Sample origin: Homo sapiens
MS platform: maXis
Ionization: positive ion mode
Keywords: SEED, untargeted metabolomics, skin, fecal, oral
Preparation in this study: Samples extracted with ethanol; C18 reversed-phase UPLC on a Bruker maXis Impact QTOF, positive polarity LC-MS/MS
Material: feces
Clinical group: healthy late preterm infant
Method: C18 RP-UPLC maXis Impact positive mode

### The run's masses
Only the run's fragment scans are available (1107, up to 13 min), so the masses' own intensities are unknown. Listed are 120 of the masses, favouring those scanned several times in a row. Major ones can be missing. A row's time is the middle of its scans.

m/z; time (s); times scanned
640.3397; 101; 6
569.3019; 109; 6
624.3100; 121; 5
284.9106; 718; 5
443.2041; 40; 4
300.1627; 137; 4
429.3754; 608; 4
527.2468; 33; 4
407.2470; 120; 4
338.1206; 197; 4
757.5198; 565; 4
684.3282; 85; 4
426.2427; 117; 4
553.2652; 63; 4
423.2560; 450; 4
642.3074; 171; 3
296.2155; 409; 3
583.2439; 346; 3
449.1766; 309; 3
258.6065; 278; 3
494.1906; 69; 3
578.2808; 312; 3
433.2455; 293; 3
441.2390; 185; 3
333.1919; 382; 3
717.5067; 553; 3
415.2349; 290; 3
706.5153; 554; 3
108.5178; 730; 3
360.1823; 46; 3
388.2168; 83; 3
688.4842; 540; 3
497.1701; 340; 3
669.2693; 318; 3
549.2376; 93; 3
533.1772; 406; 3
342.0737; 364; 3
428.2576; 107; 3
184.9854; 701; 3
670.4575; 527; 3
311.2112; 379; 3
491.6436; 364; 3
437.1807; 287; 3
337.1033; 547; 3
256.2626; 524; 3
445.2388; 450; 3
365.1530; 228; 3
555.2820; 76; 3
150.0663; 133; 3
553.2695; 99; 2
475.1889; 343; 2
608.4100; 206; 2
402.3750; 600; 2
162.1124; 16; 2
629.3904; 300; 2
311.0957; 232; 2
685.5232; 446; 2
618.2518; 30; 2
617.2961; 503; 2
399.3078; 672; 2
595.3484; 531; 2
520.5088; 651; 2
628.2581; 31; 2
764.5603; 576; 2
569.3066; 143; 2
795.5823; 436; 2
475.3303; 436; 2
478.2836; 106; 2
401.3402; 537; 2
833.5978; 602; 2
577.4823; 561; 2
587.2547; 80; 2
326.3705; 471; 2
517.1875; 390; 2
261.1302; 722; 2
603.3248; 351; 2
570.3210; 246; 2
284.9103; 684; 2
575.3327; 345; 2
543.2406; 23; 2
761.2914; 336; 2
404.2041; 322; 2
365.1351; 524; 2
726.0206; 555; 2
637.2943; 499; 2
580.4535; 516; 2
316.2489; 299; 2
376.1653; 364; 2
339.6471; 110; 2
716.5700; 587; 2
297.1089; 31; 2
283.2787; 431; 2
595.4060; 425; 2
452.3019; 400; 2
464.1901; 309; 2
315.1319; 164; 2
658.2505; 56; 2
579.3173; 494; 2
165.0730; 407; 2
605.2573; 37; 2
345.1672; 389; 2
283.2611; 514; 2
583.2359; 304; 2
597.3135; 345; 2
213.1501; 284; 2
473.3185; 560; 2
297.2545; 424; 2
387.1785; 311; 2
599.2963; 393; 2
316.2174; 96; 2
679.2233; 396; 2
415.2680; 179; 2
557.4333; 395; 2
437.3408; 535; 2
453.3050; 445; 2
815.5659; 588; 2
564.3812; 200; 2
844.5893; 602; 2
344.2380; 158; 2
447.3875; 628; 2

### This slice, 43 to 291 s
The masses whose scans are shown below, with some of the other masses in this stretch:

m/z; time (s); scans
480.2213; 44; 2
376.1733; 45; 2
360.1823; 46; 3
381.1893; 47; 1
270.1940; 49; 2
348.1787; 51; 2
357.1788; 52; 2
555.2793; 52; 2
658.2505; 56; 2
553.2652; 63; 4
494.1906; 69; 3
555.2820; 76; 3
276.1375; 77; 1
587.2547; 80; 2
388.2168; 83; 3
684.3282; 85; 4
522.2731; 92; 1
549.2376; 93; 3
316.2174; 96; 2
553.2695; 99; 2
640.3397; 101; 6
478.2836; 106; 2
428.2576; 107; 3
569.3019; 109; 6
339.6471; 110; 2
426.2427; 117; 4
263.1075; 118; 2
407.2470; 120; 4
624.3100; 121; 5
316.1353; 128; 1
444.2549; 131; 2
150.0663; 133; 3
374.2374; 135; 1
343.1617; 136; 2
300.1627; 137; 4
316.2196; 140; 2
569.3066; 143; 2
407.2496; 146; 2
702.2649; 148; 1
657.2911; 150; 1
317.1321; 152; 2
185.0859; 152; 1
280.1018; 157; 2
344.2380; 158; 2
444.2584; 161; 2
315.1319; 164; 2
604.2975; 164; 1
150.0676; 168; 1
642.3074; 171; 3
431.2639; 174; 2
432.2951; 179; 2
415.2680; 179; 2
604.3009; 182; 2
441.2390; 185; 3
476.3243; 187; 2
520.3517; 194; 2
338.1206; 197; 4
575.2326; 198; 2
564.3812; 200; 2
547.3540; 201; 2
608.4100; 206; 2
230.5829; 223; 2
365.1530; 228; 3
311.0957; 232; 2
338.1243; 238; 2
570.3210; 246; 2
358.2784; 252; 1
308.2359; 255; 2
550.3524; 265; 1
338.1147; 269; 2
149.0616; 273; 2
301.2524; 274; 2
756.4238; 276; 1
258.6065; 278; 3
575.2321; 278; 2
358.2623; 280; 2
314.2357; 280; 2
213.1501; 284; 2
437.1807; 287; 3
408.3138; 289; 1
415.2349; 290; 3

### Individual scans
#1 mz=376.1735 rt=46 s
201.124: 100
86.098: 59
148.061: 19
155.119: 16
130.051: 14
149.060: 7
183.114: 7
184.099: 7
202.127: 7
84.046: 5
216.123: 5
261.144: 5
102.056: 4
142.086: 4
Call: Ion C15H26N3O8+, likely [M+H]+ of C15H25N3O8; structure open. Confidence 1.00.
Chance of each structure for C15H25N3O8 [M+H]+: Asp-Ile-Glu, CCC(C)C(NC(=O)C(N)CC(=O)O)C(=O)NC(CCC(=O)O)C(=O)O, p=0.11; Asp-Leu-Glu, CC(C)CC(NC(=O)C(N)CC(=O)O)C(=O)NC(CCC(=O)O)C(=O)O, p=0.09; CC(C)CC(NC(=O)CC(N)C(=O)O)C(=O)NC(CCC(=O)O)C(=O)O (in silico), p=0.04; none of these, p=0.76
Peak assignments: 261.144 C11H21N2O5+ (loss of C4H5NO3); 216.123 C10H18NO4+ (loss of C5H8N2O4); 201.124 C9H17N2O3+ (loss of C6H9NO5); 184.099 C9H14NO3+ (loss of C6H12N2O5); 183.114 C9H15N2O2+ (loss of C6H11NO6); 155.119 C8H15N2O+; 149.060 C9H9O2+; 148.061 C5H10NO4+; 142.086 C7H12NO2+; 130.051 C5H8NO3+; 102.056 C4H8NO2+; 86.098 C5H12N+; 84.046 C4H6NO+

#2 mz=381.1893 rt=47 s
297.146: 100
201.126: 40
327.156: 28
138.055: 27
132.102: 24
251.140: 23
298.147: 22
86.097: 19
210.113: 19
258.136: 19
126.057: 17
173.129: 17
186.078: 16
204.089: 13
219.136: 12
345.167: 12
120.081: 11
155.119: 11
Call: Ion C15H29N2O9+, likely [M+H]+ of C15H28N2O9; structure open. Confidence 0.87. Likely class: Carboxylic acids and derivatives.
Peak assignments: 345.167 C15H25N2O7+ (loss of 2 H2O); 327.156 C15H23N2O6+ (loss of 3 H2O); 297.146 C14H21N2O5+; 258.136 C12H20NO5+ (loss of C3H9NO4); 251.140 C13H19N2O3+; 219.136 C9H19N2O4+ (loss of C6H10O5); 173.129 C8H17N2O2+; 155.119 C8H15N2O+; 138.055 C7H8NO2+; 132.102 C6H14NO2+; 120.081 C8H10N+; 86.097 C5H12N+

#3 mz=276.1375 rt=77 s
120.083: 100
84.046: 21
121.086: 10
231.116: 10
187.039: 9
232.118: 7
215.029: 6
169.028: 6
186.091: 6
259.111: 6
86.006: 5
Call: [M+H]+ of C14H17N3O3; a weak lead is Cyclo(S-Phe-S-Gln), NC(=O)CCC1NC(=O)C(Cc2ccccc2)NC1=O or something close to it. Confidence 0.64. Likely class: Carboxylic acids and derivatives.
Peak assignments: 259.111 C14H15N2O3+ (loss of NH3); 231.116 C13H15N2O2+ (loss of CH3NO); 187.039 C11H7O3+ (loss of C3H11N3); 186.091 C12H12NO+ (loss of C2H6N2O2); 120.083 C8H10N+ (loss of C6H8N2O3); 84.046 C4H6NO+ (loss of C10H12N2O2)

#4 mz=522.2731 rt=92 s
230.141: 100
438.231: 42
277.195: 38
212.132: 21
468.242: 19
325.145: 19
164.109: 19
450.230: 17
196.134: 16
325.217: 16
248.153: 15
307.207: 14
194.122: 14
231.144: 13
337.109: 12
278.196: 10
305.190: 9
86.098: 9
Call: Mass differences fit 3 H2O to 468.242. By mass alone: 86.098 C5H12N+.

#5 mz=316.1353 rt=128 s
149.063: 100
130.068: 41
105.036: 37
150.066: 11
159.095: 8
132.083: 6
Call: Candidate ion formulas, none certain: C13H22N3O4S+ 0.10.

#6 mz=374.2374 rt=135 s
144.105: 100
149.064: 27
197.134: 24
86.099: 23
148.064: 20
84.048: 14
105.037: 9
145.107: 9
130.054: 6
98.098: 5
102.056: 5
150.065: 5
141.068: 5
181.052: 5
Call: By mass alone: 102.056 C4H8NO2+, 98.098 C6H12N+.

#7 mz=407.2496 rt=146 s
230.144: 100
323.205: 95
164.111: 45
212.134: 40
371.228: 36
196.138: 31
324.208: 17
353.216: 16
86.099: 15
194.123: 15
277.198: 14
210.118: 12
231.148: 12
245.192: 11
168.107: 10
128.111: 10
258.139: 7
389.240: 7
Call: Mass differences fit 2 H2O to 371.228, 3 H2O to 353.216.

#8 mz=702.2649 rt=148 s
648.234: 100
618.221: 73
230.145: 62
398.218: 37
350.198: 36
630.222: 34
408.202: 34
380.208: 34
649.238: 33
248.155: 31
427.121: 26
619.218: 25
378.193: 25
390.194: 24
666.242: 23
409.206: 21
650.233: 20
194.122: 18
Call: Mass differences fit 2 H2O to 666.242, 3 H2O to 648.234.

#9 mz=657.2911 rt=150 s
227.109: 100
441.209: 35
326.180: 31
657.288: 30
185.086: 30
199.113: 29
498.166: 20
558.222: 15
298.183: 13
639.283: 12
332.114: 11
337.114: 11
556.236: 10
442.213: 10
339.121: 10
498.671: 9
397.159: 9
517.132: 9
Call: Mass differences fit H2O to 639.283. Candidate ion formulas, none certain: C36H41N4O8+ 0.11.

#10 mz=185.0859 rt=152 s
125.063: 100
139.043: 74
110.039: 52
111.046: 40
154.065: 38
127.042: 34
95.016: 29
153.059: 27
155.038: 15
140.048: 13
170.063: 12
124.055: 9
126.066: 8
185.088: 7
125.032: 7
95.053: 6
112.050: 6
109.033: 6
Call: Mass differences fit CH4O to 153.059, C2H6O to 139.043, C2H4O2 to 125.063.

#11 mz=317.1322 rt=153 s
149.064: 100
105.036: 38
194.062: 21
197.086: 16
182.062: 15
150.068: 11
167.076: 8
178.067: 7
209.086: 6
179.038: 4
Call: Best ion formula, uncertain: C18H19O5+. What was isolated is the M+2 isotope of that ion.

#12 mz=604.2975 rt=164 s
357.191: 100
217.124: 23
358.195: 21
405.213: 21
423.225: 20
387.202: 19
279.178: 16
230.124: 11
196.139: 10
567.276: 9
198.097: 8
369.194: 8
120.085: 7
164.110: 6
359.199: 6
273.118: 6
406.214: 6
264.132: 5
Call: [M+H]+ of C29H41N5O9; a weak lead is beta-casochemotide-1, CC(C)C(NC(=O)C1CCCN1C(=O)C(N)Cc1ccc(O)cc1)C(=O)NC(CCC(=O)O)C(=O)N1CCCC1C(=O)O or something close to it. A better scan would help confirm this. Confidence 0.57.
Peak assignments: 279.178 C13H27O6+; 230.124 C8H16N5O3+; 217.124 C14H17O2+; 196.139 C5H18N5O3+

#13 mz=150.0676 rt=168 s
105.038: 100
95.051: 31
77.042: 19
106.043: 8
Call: Best ion formula, uncertain: C7H8N3O+. A better scan would help confirm this. Some main peaks are unassigned, so the spectrum may be mixed.

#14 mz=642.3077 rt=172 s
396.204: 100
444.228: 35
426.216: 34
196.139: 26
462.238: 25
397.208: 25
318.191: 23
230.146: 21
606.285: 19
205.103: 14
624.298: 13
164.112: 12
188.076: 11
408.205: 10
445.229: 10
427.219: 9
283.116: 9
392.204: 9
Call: Mass differences fit H2O to 624.298, 2 H2O to 606.285.

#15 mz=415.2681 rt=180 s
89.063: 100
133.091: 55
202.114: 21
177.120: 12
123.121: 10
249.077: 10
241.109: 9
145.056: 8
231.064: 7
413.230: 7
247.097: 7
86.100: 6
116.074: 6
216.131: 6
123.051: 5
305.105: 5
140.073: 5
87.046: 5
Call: By mass alone: 140.073 C7H10NO2+, 87.046 C4H7O2+.

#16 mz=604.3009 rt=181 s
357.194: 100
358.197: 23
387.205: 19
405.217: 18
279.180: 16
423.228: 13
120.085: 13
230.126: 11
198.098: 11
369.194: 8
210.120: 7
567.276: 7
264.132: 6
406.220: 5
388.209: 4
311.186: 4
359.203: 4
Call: Best ion formula, uncertain: C29H42N5O9+. A better scan would help confirm this. Confidence 0.67.
Chance of each structure for C29H41N5O9 [M+H]+: beta-casochemotide-1, CC(C)C(NC(=O)C1CCCN1C(=O)C(N)Cc1ccc(O)cc1)C(=O)NC(CCC(=O)O)C(=O)N1CCCC1C(=O)O, p=0.45; none of these, p=0.55
Peak assignments: 230.126 C8H16N5O3+; 210.120 C5H16N5O4+

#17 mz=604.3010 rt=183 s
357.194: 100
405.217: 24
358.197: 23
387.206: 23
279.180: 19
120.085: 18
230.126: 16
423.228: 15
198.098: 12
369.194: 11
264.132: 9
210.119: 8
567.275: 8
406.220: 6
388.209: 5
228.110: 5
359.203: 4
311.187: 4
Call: Candidate ion formulas, none certain: C34H42N3O7+ 0.17.

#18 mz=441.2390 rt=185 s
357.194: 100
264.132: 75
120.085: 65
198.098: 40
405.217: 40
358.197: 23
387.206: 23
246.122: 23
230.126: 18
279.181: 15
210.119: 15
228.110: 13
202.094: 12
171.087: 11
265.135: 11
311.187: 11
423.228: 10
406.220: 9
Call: Mass differences fit 2 H2O to 405.217, 3 H2O to 387.206.

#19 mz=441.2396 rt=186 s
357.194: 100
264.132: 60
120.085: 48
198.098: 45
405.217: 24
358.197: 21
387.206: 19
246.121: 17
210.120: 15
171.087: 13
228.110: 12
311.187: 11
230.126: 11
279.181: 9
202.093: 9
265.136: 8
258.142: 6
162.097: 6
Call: Mass differences fit 2 H2O to 405.217, 3 H2O to 387.206.

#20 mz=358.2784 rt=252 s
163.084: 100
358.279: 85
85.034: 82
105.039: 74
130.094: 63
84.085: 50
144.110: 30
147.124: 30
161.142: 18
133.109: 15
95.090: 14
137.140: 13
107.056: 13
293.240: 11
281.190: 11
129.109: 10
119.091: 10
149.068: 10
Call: By mass alone: 161.142 C6H17N4O+, 147.124 C5H15N4O+.

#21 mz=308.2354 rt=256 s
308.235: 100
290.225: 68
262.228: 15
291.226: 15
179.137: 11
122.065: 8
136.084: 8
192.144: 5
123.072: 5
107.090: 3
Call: Mass differences fit H2O to 290.225, CH2O2 to 262.228. Candidate ion formulas, none certain: C17H30N3O2+ 0.18.

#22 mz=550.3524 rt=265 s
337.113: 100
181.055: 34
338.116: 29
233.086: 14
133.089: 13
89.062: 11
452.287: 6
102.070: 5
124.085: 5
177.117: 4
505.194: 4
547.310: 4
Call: Ion formula C26H52N3O7S+; adduct and structure open. This ion alone may not settle the call.

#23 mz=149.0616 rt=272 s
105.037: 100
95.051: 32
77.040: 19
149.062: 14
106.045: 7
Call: Ion formula C9H9O2+; adduct and structure open. A better scan would help confirm this. Some main peaks are unassigned, so the spectrum may be mixed.

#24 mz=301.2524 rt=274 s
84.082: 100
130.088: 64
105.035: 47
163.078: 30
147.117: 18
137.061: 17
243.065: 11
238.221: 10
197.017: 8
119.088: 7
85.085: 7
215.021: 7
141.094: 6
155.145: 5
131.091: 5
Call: Tentatively Lys-C10:0, CCCCCCCCCC(=O)NC(CCCCN)C(=O)O (C16H32N2O3, [M+H]+). A better scan would help confirm this. Confidence 0.59.
Chance of each structure for C16H32N2O3 [M+H]+: Lys-C10:0, CCCCCCCCCC(=O)NC(CCCCN)C(=O)O, p=0.59; none of these, p=0.41
Peak assignments: 155.145 C10H19O+ (loss of C6H14N2O2); 147.117 C11H15+; 137.061 C8H9O2+; 130.088 C6H12NO2+ (loss of C10H21NO); 105.035 C7H5O+; 84.082 C5H10N+

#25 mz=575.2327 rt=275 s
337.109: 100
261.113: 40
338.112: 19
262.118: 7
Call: Best ion formula, uncertain: C31H36NaO9+. A better scan would help confirm this. Confidence 0.68.
Peak assignments: 337.109 C20H17O5+

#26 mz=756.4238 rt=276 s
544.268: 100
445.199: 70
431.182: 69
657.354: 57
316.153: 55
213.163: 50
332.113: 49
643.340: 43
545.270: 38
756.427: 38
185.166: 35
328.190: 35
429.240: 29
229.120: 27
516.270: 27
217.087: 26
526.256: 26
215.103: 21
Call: Candidate ion formulas, none certain: C44H58N3O8+ 0.12; C37H62N3O13+ 0.10.

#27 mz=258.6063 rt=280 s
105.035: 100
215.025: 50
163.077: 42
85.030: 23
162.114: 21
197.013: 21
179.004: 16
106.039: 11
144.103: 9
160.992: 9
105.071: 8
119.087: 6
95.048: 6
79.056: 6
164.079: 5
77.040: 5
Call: Not annotated.

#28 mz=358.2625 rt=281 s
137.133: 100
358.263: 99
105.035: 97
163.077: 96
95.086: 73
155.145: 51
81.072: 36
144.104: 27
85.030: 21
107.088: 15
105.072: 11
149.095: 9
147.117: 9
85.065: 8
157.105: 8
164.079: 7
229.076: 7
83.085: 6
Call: Ion C19H36NO5+, likely [M+H]+ of C19H35NO5; structure open. Confidence 0.75.
Peak assignments: 358.263 C19H36NO5+ (precursor); 155.145 C10H19O+; 149.095 C10H13O+; 147.117 C11H15+; 144.104 C7H14NO2+; 137.133 C10H17+; 105.035 C7H5O+; 95.086 C7H11+; 85.065 C5H9O+; 83.085 C6H11+

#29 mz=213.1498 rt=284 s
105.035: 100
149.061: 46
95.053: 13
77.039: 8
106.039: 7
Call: Ion formula C12H21O3+; adduct and structure open. A better scan would help confirm this. Confidence 0.97.
Peak assignments: 105.035 C7H5O+; 77.039 C6H5+

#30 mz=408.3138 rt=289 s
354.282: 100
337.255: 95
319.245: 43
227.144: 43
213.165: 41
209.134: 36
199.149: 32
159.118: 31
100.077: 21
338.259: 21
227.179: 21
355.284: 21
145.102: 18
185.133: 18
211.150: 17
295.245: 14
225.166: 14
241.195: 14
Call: Mass differences fit 3 H2O to 354.282. Candidate ion formulas, none certain: C24H42NO4+ 0.26.

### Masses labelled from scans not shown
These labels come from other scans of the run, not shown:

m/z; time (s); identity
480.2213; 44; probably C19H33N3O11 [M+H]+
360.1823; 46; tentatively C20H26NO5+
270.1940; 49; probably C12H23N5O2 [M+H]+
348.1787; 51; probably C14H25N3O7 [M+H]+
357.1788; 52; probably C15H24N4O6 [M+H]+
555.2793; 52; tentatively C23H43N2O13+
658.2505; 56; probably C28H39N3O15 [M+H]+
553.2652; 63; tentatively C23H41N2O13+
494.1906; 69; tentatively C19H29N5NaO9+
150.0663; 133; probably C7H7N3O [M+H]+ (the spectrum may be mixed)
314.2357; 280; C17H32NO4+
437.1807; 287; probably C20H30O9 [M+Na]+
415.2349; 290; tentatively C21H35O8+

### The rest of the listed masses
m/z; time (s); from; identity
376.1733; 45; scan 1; probably C15H25N3O8 [M+H]+
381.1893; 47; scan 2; probably C15H28N2O9 [M+H]+
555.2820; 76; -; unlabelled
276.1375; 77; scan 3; tentatively Cyclo(S-Phe-S-Gln) or an isomer, C14H17N3O3 [M+H]+
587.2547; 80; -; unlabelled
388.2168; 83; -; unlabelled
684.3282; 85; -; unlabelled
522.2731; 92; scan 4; unlabelled
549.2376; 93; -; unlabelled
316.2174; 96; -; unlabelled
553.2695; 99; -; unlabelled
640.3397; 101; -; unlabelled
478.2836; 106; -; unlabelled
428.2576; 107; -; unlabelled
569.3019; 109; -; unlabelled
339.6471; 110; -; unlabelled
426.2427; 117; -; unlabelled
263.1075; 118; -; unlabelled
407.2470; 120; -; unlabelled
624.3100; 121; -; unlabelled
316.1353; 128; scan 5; unlabelled
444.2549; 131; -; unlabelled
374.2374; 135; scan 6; unlabelled
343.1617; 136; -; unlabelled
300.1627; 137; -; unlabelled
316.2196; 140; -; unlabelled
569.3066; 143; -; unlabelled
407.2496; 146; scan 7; unlabelled
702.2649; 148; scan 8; unlabelled
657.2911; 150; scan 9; unlabelled
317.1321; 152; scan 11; perhaps an isotope peak of C18H19O5+
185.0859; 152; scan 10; unlabelled
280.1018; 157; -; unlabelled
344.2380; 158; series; probably a PEG-type polymer or detergent, one of a series with steps of C2H4O
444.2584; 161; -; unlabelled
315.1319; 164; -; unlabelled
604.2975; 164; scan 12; tentatively beta-casochemotide-1 or an isomer, C29H41N5O9 [M+H]+
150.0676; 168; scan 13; tentatively C7H8N3O+ (the spectrum may be mixed)
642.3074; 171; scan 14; unlabelled
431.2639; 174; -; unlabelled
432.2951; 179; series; probably a PEG-type polymer or detergent, one of a series with steps of C2H4O
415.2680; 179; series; probably a PEG-type polymer or detergent, one of a series with steps of C2H4O
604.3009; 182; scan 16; tentatively C29H42N5O9+
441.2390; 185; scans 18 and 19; unlabelled
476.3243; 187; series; probably a PEG-type polymer or detergent, one of a series with steps of C2H4O
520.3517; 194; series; probably a PEG-type polymer or detergent, one of a series with steps of C2H4O
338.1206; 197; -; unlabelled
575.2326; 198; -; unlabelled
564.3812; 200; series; probably a PEG-type polymer or detergent, one of a series with steps of C2H4O
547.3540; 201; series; probably a PEG-type polymer or detergent, one of a series with steps of C2H4O
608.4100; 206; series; probably a PEG-type polymer or detergent, one of a series with steps of C2H4O
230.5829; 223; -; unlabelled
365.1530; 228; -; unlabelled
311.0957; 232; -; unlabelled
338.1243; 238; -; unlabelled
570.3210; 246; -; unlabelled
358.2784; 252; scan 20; unlabelled
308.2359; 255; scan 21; unlabelled
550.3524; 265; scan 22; probably C26H52N3O7S+
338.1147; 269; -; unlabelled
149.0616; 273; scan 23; probably C9H9O2+ (the spectrum may be mixed)
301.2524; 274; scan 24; tentatively Lys-C10:0, C16H32N2O3 [M+H]+
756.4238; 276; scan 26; unlabelled
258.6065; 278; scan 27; unlabelled
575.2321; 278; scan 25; tentatively C31H36NaO9+
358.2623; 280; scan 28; probably C19H35NO5 [M+H]+
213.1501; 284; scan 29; probably C12H21O3+
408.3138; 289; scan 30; unlabelled